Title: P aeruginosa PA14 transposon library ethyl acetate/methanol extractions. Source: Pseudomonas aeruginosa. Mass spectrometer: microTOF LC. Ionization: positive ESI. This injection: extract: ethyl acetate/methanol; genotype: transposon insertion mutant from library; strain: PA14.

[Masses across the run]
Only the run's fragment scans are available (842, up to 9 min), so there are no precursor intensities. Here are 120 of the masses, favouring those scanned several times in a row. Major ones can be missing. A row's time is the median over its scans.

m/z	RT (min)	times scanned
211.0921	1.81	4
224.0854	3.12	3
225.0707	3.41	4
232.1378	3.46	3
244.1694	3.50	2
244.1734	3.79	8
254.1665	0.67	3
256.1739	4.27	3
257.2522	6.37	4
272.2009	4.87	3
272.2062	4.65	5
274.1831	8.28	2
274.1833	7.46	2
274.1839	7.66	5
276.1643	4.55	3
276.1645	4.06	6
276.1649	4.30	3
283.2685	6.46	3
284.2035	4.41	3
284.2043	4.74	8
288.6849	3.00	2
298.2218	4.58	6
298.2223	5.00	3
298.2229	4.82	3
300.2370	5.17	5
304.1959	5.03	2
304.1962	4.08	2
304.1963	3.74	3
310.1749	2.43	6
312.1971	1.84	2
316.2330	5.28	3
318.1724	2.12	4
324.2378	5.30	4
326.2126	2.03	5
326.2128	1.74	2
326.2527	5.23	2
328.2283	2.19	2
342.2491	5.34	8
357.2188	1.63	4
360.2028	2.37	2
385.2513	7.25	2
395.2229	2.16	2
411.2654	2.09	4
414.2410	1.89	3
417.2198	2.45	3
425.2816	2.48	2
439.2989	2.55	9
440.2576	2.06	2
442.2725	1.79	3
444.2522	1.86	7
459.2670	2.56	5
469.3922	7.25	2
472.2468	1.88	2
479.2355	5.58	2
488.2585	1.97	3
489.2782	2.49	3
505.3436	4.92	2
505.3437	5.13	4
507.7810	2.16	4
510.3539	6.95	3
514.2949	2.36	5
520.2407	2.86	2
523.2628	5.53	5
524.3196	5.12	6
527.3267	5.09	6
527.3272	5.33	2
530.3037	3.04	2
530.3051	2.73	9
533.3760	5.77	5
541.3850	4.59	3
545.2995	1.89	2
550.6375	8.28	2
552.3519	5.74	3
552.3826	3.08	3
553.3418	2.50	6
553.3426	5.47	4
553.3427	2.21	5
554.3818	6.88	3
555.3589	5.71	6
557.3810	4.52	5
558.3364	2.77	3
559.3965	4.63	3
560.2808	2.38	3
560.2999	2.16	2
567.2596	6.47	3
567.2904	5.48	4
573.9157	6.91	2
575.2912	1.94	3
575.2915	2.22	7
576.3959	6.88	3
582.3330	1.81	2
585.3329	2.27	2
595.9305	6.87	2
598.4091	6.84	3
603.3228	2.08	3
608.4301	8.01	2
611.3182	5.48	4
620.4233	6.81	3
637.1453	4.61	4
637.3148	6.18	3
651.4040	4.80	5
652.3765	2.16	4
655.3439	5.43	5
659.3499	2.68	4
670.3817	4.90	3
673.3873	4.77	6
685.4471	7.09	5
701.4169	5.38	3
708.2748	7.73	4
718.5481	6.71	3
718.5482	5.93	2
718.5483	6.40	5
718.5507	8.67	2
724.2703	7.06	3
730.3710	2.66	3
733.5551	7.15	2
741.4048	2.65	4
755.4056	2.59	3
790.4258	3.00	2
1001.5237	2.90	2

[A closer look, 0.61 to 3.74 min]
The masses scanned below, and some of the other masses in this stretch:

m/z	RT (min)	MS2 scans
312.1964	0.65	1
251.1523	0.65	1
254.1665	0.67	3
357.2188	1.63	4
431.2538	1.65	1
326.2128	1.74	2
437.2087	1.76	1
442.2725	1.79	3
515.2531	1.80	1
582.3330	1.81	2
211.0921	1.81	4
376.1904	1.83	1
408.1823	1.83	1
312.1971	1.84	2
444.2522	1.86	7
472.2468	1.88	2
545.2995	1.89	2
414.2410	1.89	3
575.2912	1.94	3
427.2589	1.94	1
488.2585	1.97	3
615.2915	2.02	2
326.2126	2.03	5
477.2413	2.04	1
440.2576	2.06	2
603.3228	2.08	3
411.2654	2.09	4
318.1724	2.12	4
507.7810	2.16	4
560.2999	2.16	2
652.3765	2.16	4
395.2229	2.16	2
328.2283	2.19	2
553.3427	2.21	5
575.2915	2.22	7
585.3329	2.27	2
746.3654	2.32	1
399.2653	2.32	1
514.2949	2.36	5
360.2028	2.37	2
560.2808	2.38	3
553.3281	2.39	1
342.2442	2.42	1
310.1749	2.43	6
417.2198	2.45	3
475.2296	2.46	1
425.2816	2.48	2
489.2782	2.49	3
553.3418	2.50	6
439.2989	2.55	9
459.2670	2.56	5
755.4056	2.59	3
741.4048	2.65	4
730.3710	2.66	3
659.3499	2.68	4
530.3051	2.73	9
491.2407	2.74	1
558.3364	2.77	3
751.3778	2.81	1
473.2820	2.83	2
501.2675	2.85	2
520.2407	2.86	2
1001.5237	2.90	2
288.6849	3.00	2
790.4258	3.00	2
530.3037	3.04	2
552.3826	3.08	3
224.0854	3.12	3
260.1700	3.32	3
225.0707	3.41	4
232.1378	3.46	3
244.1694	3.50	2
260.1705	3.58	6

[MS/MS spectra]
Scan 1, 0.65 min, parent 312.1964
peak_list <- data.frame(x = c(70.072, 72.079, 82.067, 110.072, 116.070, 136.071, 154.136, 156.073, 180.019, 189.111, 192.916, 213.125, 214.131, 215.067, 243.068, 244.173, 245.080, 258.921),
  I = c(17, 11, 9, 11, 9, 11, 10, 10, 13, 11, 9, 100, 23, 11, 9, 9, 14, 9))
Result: Tentative composition C20H26NO2+. Some main peaks are unassigned, so the spectrum may be mixed.

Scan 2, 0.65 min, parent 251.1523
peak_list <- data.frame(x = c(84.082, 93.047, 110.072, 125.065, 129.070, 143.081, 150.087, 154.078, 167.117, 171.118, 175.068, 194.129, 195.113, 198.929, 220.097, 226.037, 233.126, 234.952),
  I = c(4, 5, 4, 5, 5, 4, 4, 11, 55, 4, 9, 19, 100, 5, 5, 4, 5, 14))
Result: C12H19N4O2+; most likely C12H18N4O2 as [M+H]+. No structure assigned. Class: Carboxylic acids and derivatives. This scan alone may not settle the call.
Candidates for C12H18N4O2 [M+H]+, with the chance of each: Cyclo(histidyl-leucyl), CC(C)CC1NC(=O)C(Cc2cnc[nH]2)NC1=O, p=30% | other, p=70%

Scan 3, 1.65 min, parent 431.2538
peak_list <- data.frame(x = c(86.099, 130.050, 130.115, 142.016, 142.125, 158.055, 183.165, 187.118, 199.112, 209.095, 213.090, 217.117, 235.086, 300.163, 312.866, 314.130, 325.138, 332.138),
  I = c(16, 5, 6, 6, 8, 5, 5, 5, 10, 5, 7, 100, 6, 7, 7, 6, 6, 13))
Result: C19H35N4O7+; most likely C19H34N4O7 as [M+H]+. No structure assigned. This scan alone may not settle the call.

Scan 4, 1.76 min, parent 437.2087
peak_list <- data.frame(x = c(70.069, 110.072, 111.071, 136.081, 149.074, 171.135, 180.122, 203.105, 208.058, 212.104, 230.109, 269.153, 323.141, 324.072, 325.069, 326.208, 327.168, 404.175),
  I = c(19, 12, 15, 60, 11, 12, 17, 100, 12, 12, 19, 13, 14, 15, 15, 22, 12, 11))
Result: C20H29N4O7+; most likely C20H28N4O7 as [M+H]+. No structure assigned. This scan alone may not settle the call.
Candidates for C20H28N4O7 [M+H]+, with the chance of each: CC(NC(=O)C(N)Cc1ccc(O)cc1)C(=O)N1CCCC1C(=O)NC(CO)C(=O)O (in silico), p=7% | CC(N)C(=O)NC(Cc1ccc(O)cc1)C(=O)N1CCCC1C(=O)NC(CO)C(=O)O (in silico), p=5% | other, p=88%

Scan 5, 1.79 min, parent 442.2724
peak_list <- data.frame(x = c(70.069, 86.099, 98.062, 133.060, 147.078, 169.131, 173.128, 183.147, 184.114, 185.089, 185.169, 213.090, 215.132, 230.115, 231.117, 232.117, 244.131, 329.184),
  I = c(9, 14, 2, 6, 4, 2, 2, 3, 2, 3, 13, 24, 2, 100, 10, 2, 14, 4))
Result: Peaks explained: 244.131 C10H18N3O4+, 213.090 C14H13O2+, 133.060 C4H9N2O3+. C20H36N5O6+; most likely C20H35N5O6 as [M+H]+. No structure assigned.
Candidates for C20H35N5O6 [M+H]+, with the chance of each: CCC(C)C(N)C(=O)NC(C(=O)N1CCCC1C(=O)NC(CC(N)=O)C(=O)O)C(C)C (in silico), p=6% | CC(C)CC(N)C(=O)NC(C(=O)N1CCCC1C(=O)NC(CC(N)=O)C(=O)O)C(C)C (in silico), p=4% | other, p=90%

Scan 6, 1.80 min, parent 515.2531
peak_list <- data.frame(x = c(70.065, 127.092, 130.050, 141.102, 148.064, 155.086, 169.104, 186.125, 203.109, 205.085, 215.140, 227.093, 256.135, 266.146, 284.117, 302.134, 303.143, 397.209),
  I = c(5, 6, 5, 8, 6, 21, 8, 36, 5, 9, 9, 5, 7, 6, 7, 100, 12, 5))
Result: Tentative composition C21H35N6O9+. This scan alone may not settle the call.
Candidates for C21H34N6O9 [M+H]+, with the chance of each: CC(C)C(NC(=O)C(N)CC(N)=O)C(=O)N1CCCC1C(=O)NCC(=O)NC(CCC(=O)O)C(=O)O (in silico), p=13% | other, p=87%

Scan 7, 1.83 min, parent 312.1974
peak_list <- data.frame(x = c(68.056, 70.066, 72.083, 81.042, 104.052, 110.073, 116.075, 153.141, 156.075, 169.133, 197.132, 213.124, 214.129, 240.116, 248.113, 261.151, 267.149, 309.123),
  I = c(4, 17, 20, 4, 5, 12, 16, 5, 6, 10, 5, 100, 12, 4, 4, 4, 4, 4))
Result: Tentative composition C20H26NO2+. This scan alone may not settle the call. Some main peaks are unassigned, so the spectrum may be mixed.

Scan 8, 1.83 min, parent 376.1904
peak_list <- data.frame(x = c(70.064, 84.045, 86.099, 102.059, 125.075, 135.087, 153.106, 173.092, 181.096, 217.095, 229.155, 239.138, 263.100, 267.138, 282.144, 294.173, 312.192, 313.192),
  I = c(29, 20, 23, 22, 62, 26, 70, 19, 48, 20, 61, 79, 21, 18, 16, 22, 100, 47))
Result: Tentative composition C16H30N3O5S+. This spectrum alone may not be enough to confirm it.

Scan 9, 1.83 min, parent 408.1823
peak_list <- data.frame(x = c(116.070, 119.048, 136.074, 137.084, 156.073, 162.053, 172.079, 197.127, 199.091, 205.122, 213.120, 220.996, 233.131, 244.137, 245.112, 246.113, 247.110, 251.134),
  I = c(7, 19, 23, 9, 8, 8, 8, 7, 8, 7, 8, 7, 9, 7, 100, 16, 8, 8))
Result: C19H26N3O7+; most likely C19H25N3O7 as [M+H]+. No structure assigned. This scan alone may not settle the call.
Candidates for C19H25N3O7 [M+H]+, with the chance of each: Tyr-Pro-Glu, NC(Cc1ccc(O)cc1)C(=O)N1CCCC1C(=O)NC(CCC(=O)O)C(=O)O, p=17% | other, p=83%

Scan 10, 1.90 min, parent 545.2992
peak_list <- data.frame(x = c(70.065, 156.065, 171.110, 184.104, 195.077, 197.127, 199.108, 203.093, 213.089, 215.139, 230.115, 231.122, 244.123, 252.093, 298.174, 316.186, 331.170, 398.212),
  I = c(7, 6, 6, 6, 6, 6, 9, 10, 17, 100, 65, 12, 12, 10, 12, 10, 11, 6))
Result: C23H41N6O9+; most likely C23H40N6O9 as [M+H]+. No structure assigned. This scan alone may not settle the call.
Candidates for C23H40N6O9 [M+H]+, with the chance of each: CC(C)C(NC(=O)C1CCCN1C(=O)C(NC(=O)C(CCC(N)=O)NC(=O)C(N)C(C)O)C(C)O)C(=O)O (in silico), p=14% | other, p=86%

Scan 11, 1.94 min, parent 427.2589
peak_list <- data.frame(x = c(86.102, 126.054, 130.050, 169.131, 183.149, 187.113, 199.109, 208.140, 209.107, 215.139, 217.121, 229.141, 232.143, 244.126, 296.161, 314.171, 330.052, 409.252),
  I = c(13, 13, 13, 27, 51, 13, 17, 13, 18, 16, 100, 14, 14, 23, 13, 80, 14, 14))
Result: C20H35N4O6+; most likely C20H34N4O6 as [M+H]+. No structure assigned. Class: Polypeptides. This scan alone may not settle the call.
Candidates for C20H34N4O6 [M+H]+, with the chance of each: CCC(C)C(N)C(=O)N1CCCC1C(=O)N1CCCC1C(=O)NC(C(=O)O)C(C)O (in silico), p=10% | CC(C)CC(N)C(=O)N1CCCC1C(=O)N1CCCC1C(=O)NC(C(=O)O)C(C)O (in silico), p=5% | other, p=85%

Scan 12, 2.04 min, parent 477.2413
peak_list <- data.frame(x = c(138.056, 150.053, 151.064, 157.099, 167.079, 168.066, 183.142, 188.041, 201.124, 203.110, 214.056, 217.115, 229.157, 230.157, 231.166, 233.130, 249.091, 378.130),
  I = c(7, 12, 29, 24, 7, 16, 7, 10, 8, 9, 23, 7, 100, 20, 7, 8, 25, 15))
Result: C20H37N4O7S+; most likely C20H36N4O7S as [M+H]+. No structure assigned. This scan alone may not settle the call.
Candidates for C20H36N4O7S [M+H]+, with the chance of each: CCC(C)C(NC(=O)C1CCCN1C(=O)C(CCS(C)=O)NC(=O)C(N)C(C)O)C(=O)O (in silico), p=7% | CC(C)CC(NC(=O)C1CCCN1C(=O)C(CCS(C)=O)NC(=O)C(N)C(C)O)C(=O)O (in silico), p=3% | other, p=90%

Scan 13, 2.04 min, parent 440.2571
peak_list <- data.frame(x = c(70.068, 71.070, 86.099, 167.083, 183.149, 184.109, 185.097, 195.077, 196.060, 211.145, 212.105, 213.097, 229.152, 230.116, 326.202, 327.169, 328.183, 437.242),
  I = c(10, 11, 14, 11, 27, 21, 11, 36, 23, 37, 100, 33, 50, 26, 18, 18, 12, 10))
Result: Tentative composition C25H34N3O4+. May be an in-source fragment.

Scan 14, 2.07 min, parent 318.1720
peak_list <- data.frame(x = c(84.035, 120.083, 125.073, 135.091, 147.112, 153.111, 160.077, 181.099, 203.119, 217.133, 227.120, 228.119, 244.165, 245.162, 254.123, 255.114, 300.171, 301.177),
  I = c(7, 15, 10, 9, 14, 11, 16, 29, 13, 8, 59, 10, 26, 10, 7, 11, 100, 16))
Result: Tentative composition C18H24NO4+. This scan alone may not settle the call. Some main peaks are unassigned, so the spectrum may be mixed.

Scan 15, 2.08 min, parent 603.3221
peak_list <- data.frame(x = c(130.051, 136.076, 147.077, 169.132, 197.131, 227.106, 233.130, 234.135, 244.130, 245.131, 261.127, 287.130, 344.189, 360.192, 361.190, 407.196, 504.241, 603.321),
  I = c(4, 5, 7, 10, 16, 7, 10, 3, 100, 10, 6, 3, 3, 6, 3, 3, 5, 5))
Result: Likely CC(C)C(N)C(=O)N1CCCC1C(=O)NC(Cc1ccc(O)cc1)C(=O)N1CCCC1C(=O)NC(CCC(N)=O)C(=O)O or a close isomer (C29H42N6O8, [M+H]+). Class: Polypeptides. This scan alone may not settle the call.

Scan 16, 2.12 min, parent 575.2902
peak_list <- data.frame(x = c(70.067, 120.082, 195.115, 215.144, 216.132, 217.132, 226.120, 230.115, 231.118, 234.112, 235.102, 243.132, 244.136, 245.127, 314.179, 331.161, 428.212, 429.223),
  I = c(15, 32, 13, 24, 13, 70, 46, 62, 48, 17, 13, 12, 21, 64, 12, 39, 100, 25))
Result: [M+H]+ of C27H38N6O8; a weak lead is NC(=O)CCC(NC(=O)C1CCCN1C(=O)C1CCCN1C(=O)C(N)Cc1ccccc1)C(=O)NC(CO)C(=O)O or something close to it. This scan alone may not settle the call.

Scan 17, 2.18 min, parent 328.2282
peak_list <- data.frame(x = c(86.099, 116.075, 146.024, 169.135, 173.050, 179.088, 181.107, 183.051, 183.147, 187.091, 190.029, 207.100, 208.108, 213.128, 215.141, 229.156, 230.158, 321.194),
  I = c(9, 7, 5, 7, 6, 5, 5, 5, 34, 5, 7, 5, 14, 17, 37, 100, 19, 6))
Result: Tentative composition C21H30NO2+. This spectrum alone may not be enough to confirm it.

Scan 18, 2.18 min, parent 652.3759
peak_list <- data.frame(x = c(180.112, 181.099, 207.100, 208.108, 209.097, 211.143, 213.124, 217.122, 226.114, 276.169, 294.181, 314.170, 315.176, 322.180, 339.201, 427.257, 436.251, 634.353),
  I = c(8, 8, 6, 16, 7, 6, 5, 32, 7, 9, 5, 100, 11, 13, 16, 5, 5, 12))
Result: Fragment formulas: 634.353 C30H48N7O8+, 208.108 C10H14N3O2+. C30H50N7O9+; most likely C30H49N7O9 as [M+H]+. No structure assigned.
Candidates for C30H49N7O9 [M+H]+, with the chance of each: CC(C)CC(NC(=O)C1CCCN1C(=O)C(N)CCC(N)=O)C(=O)N1CCCC1C(=O)N1CCCC1C(=O)NC(C(=O)O)C(C)O (in silico), p=13% | other, p=87%

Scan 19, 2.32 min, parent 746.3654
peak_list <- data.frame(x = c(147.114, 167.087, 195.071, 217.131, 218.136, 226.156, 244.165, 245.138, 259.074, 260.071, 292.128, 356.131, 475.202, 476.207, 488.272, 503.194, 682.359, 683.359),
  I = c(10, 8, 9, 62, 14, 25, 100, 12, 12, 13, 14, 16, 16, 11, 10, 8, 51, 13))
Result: Peaks explained: 244.165 C11H22N3O3+, 226.156 C11H20N3O2+, 147.114 C6H15N2O2+. C35H52N7O9S+; most likely C35H51N7O9S as [M+H]+. No structure assigned. Class: Polypeptides.
Candidates for C35H51N7O9S [M+H]+, with the chance of each: CS(=O)CCC(NC(=O)C1CCC(=O)N1)C(=O)N1CCCC1C(=O)NC(Cc1ccccc1)C(=O)N1CCCC1C(=O)NC(CCCCN)C(=O)O (in silico), p=22% | other, p=78%

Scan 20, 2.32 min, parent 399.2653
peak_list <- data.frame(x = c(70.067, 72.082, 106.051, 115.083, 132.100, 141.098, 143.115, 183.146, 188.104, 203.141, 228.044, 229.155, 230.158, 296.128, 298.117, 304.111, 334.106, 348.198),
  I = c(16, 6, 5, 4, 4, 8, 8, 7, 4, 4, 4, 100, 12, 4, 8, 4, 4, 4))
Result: C19H35N4O5+; most likely C19H34N4O5 as [M+H]+. No structure assigned. This scan alone may not settle the call.
Candidates for C19H34N4O5 [M+H]+, with the chance of each: CCC(C)C(NC(=O)C1CCCN1C(=O)C(NC(=O)C(C)N)C(C)C)C(=O)O, p=13% | other, p=87%

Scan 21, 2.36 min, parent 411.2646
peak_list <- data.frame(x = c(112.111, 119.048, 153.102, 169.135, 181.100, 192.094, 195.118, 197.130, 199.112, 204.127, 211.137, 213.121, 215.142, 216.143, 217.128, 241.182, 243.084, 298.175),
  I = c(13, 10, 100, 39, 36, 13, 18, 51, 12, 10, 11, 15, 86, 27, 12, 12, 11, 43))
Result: C20H35N4O5+; most likely C20H34N4O5 as [M+H]+. No structure assigned. This scan alone may not settle the call.

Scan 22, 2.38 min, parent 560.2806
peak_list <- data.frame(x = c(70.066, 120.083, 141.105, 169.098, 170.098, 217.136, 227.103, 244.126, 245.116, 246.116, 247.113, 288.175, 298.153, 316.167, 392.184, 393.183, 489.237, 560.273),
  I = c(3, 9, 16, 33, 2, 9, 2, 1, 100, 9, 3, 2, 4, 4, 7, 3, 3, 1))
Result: Likely CC(N)C(=O)N1CCCC1C(=O)NC(Cc1ccccc1)C(=O)N1CCCC1C(=O)NC(CCC(=O)O)C(=O)O or a close isomer (C27H37N5O8, [M+H]+). Class: Polypeptides.

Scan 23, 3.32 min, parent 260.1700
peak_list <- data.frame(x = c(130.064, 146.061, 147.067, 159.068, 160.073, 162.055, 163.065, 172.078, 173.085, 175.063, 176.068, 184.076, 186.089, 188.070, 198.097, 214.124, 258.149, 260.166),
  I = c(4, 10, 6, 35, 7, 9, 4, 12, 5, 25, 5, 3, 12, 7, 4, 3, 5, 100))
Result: Likely calcium adduct ion: CaC15H26N+.

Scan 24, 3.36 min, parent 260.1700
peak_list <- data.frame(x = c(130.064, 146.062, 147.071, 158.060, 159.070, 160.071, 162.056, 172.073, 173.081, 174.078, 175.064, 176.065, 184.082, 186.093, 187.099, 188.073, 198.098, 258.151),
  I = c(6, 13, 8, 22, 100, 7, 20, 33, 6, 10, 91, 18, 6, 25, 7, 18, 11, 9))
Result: Likely calcium adduct ion: CaC15H26N+.

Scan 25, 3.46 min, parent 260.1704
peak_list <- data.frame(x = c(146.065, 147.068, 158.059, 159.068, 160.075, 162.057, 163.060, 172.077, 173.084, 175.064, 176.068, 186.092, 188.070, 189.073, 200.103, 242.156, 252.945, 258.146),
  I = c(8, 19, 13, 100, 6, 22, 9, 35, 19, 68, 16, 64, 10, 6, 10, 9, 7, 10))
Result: Likely calcium adduct ion: CaC15H26N+.

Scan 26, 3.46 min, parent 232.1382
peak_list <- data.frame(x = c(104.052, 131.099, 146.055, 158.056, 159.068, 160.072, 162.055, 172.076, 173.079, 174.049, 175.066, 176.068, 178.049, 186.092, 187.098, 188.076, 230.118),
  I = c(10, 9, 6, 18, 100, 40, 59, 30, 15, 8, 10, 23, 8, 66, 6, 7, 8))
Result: Likely calcium adduct ion: CaC13H22N+. This scan alone may not settle the call.

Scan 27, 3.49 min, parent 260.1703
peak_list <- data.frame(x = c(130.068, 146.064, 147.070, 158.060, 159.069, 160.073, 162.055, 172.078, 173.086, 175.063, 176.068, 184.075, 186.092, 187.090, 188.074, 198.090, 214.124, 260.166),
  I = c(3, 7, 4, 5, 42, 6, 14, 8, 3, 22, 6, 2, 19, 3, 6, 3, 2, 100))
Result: Likely calcium adduct ion: CaC15H26N+.

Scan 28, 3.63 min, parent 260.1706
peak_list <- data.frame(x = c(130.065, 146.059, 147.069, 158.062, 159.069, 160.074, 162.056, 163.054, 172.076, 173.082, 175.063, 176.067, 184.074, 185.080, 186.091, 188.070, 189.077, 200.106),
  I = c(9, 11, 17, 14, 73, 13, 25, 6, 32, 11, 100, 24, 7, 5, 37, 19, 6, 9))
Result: Likely calcium adduct ion: CaC15H26N+.

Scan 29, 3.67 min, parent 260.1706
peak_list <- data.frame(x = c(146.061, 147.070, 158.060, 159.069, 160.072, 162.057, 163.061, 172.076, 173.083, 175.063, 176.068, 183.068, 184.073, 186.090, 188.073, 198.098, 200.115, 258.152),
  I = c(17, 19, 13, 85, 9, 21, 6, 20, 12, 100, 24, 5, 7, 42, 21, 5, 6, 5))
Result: Likely calcium adduct ion: CaC15H26N+.

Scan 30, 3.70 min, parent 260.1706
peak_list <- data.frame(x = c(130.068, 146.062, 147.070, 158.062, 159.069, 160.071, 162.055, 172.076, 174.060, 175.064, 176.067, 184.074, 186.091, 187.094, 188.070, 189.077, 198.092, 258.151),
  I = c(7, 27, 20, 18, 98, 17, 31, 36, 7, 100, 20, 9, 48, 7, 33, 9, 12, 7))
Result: Likely calcium adduct ion: CaC15H26N+.

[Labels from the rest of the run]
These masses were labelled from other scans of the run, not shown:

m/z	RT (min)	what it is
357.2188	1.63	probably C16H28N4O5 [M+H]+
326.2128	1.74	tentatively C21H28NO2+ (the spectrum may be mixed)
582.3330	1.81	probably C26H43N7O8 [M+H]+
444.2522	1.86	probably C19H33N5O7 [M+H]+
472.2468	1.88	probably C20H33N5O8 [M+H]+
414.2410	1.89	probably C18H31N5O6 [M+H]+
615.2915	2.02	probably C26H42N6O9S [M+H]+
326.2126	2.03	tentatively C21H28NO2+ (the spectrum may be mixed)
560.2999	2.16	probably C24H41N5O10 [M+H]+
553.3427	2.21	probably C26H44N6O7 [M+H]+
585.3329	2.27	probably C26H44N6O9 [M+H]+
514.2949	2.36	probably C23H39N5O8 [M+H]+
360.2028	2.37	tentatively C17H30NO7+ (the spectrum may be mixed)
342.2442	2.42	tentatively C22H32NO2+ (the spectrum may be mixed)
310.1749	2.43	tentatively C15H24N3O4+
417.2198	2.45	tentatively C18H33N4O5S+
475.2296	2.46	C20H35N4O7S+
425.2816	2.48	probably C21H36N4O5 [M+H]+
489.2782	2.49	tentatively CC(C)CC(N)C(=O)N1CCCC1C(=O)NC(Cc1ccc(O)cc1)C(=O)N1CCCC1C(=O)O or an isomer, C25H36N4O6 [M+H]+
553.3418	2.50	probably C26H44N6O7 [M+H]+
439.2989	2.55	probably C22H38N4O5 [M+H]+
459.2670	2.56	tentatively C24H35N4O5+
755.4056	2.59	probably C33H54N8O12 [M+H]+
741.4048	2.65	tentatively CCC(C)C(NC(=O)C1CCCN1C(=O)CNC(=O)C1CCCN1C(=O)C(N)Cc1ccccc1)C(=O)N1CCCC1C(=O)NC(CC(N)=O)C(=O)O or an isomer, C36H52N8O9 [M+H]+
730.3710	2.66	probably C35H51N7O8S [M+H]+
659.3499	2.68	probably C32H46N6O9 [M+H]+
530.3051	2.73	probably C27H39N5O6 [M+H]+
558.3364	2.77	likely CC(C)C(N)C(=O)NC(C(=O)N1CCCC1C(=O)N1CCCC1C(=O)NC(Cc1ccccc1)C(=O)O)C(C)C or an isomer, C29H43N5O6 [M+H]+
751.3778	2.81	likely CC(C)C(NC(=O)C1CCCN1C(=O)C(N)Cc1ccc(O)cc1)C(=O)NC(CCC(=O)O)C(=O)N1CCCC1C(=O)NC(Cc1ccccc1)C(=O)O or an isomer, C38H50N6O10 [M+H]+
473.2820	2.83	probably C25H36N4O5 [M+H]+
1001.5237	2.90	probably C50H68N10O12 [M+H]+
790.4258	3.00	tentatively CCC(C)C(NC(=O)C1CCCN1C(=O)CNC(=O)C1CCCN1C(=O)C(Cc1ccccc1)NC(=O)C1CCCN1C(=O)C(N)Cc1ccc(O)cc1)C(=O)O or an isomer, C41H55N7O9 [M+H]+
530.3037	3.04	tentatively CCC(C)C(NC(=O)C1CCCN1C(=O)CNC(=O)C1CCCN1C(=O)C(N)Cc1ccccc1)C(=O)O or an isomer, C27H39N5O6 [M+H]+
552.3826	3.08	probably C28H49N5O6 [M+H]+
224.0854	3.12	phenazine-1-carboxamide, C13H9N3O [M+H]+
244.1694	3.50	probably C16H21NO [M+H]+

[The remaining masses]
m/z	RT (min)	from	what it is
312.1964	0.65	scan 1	tentatively C20H26NO2+ (the spectrum may be mixed)
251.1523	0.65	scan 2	probably C12H18N4O2 [M+H]+
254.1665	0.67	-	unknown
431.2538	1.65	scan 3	probably C19H34N4O7 [M+H]+
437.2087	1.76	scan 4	probably C20H28N4O7 [M+H]+
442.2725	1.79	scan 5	probably C20H35N5O6 [M+H]+
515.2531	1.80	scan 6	tentatively C21H35N6O9+
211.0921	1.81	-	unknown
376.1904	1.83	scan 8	tentatively C16H30N3O5S+
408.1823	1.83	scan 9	probably C19H25N3O7 [M+H]+
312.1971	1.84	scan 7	tentatively C20H26NO2+ (the spectrum may be mixed)
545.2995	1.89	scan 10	probably C23H40N6O9 [M+H]+
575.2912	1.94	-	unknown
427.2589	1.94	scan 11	probably C20H34N4O6 [M+H]+
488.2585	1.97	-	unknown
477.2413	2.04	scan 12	probably C20H36N4O7S [M+H]+
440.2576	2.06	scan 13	tentatively C25H34N3O4+
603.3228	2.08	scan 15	likely CC(C)C(N)C(=O)N1CCCC1C(=O)NC(Cc1ccc(O)cc1)C(=O)N1CCCC1C(=O)NC(CCC(N)=O)C(=O)O or an isomer, C29H42N6O8 [M+H]+
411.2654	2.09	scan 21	probably C20H34N4O5 [M+H]+
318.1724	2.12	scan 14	tentatively C18H24NO4+ (the spectrum may be mixed)
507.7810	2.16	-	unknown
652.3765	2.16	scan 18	probably C30H49N7O9 [M+H]+
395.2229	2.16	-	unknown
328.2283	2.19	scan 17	tentatively C21H30NO2+
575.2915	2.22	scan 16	tentatively NC(=O)CCC(NC(=O)C1CCCN1C(=O)C1CCCN1C(=O)C(N)Cc1ccccc1)C(=O)NC(CO)C(=O)O or an isomer, C27H38N6O8 [M+H]+
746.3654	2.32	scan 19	probably C35H51N7O9S [M+H]+
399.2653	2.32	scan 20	probably C19H34N4O5 [M+H]+
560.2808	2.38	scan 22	likely CC(N)C(=O)N1CCCC1C(=O)NC(Cc1ccccc1)C(=O)N1CCCC1C(=O)NC(CCC(=O)O)C(=O)O or an isomer, C27H37N5O8 [M+H]+
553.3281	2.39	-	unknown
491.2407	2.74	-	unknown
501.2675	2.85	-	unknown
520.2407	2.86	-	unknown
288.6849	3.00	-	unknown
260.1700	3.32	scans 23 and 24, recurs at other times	probably a calcium adduct ion (perhaps background, or a peak's tail)
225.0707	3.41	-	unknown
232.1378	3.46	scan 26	probably a calcium adduct ion
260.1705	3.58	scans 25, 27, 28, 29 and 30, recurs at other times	probably a calcium adduct ion (perhaps background, or a peak's tail)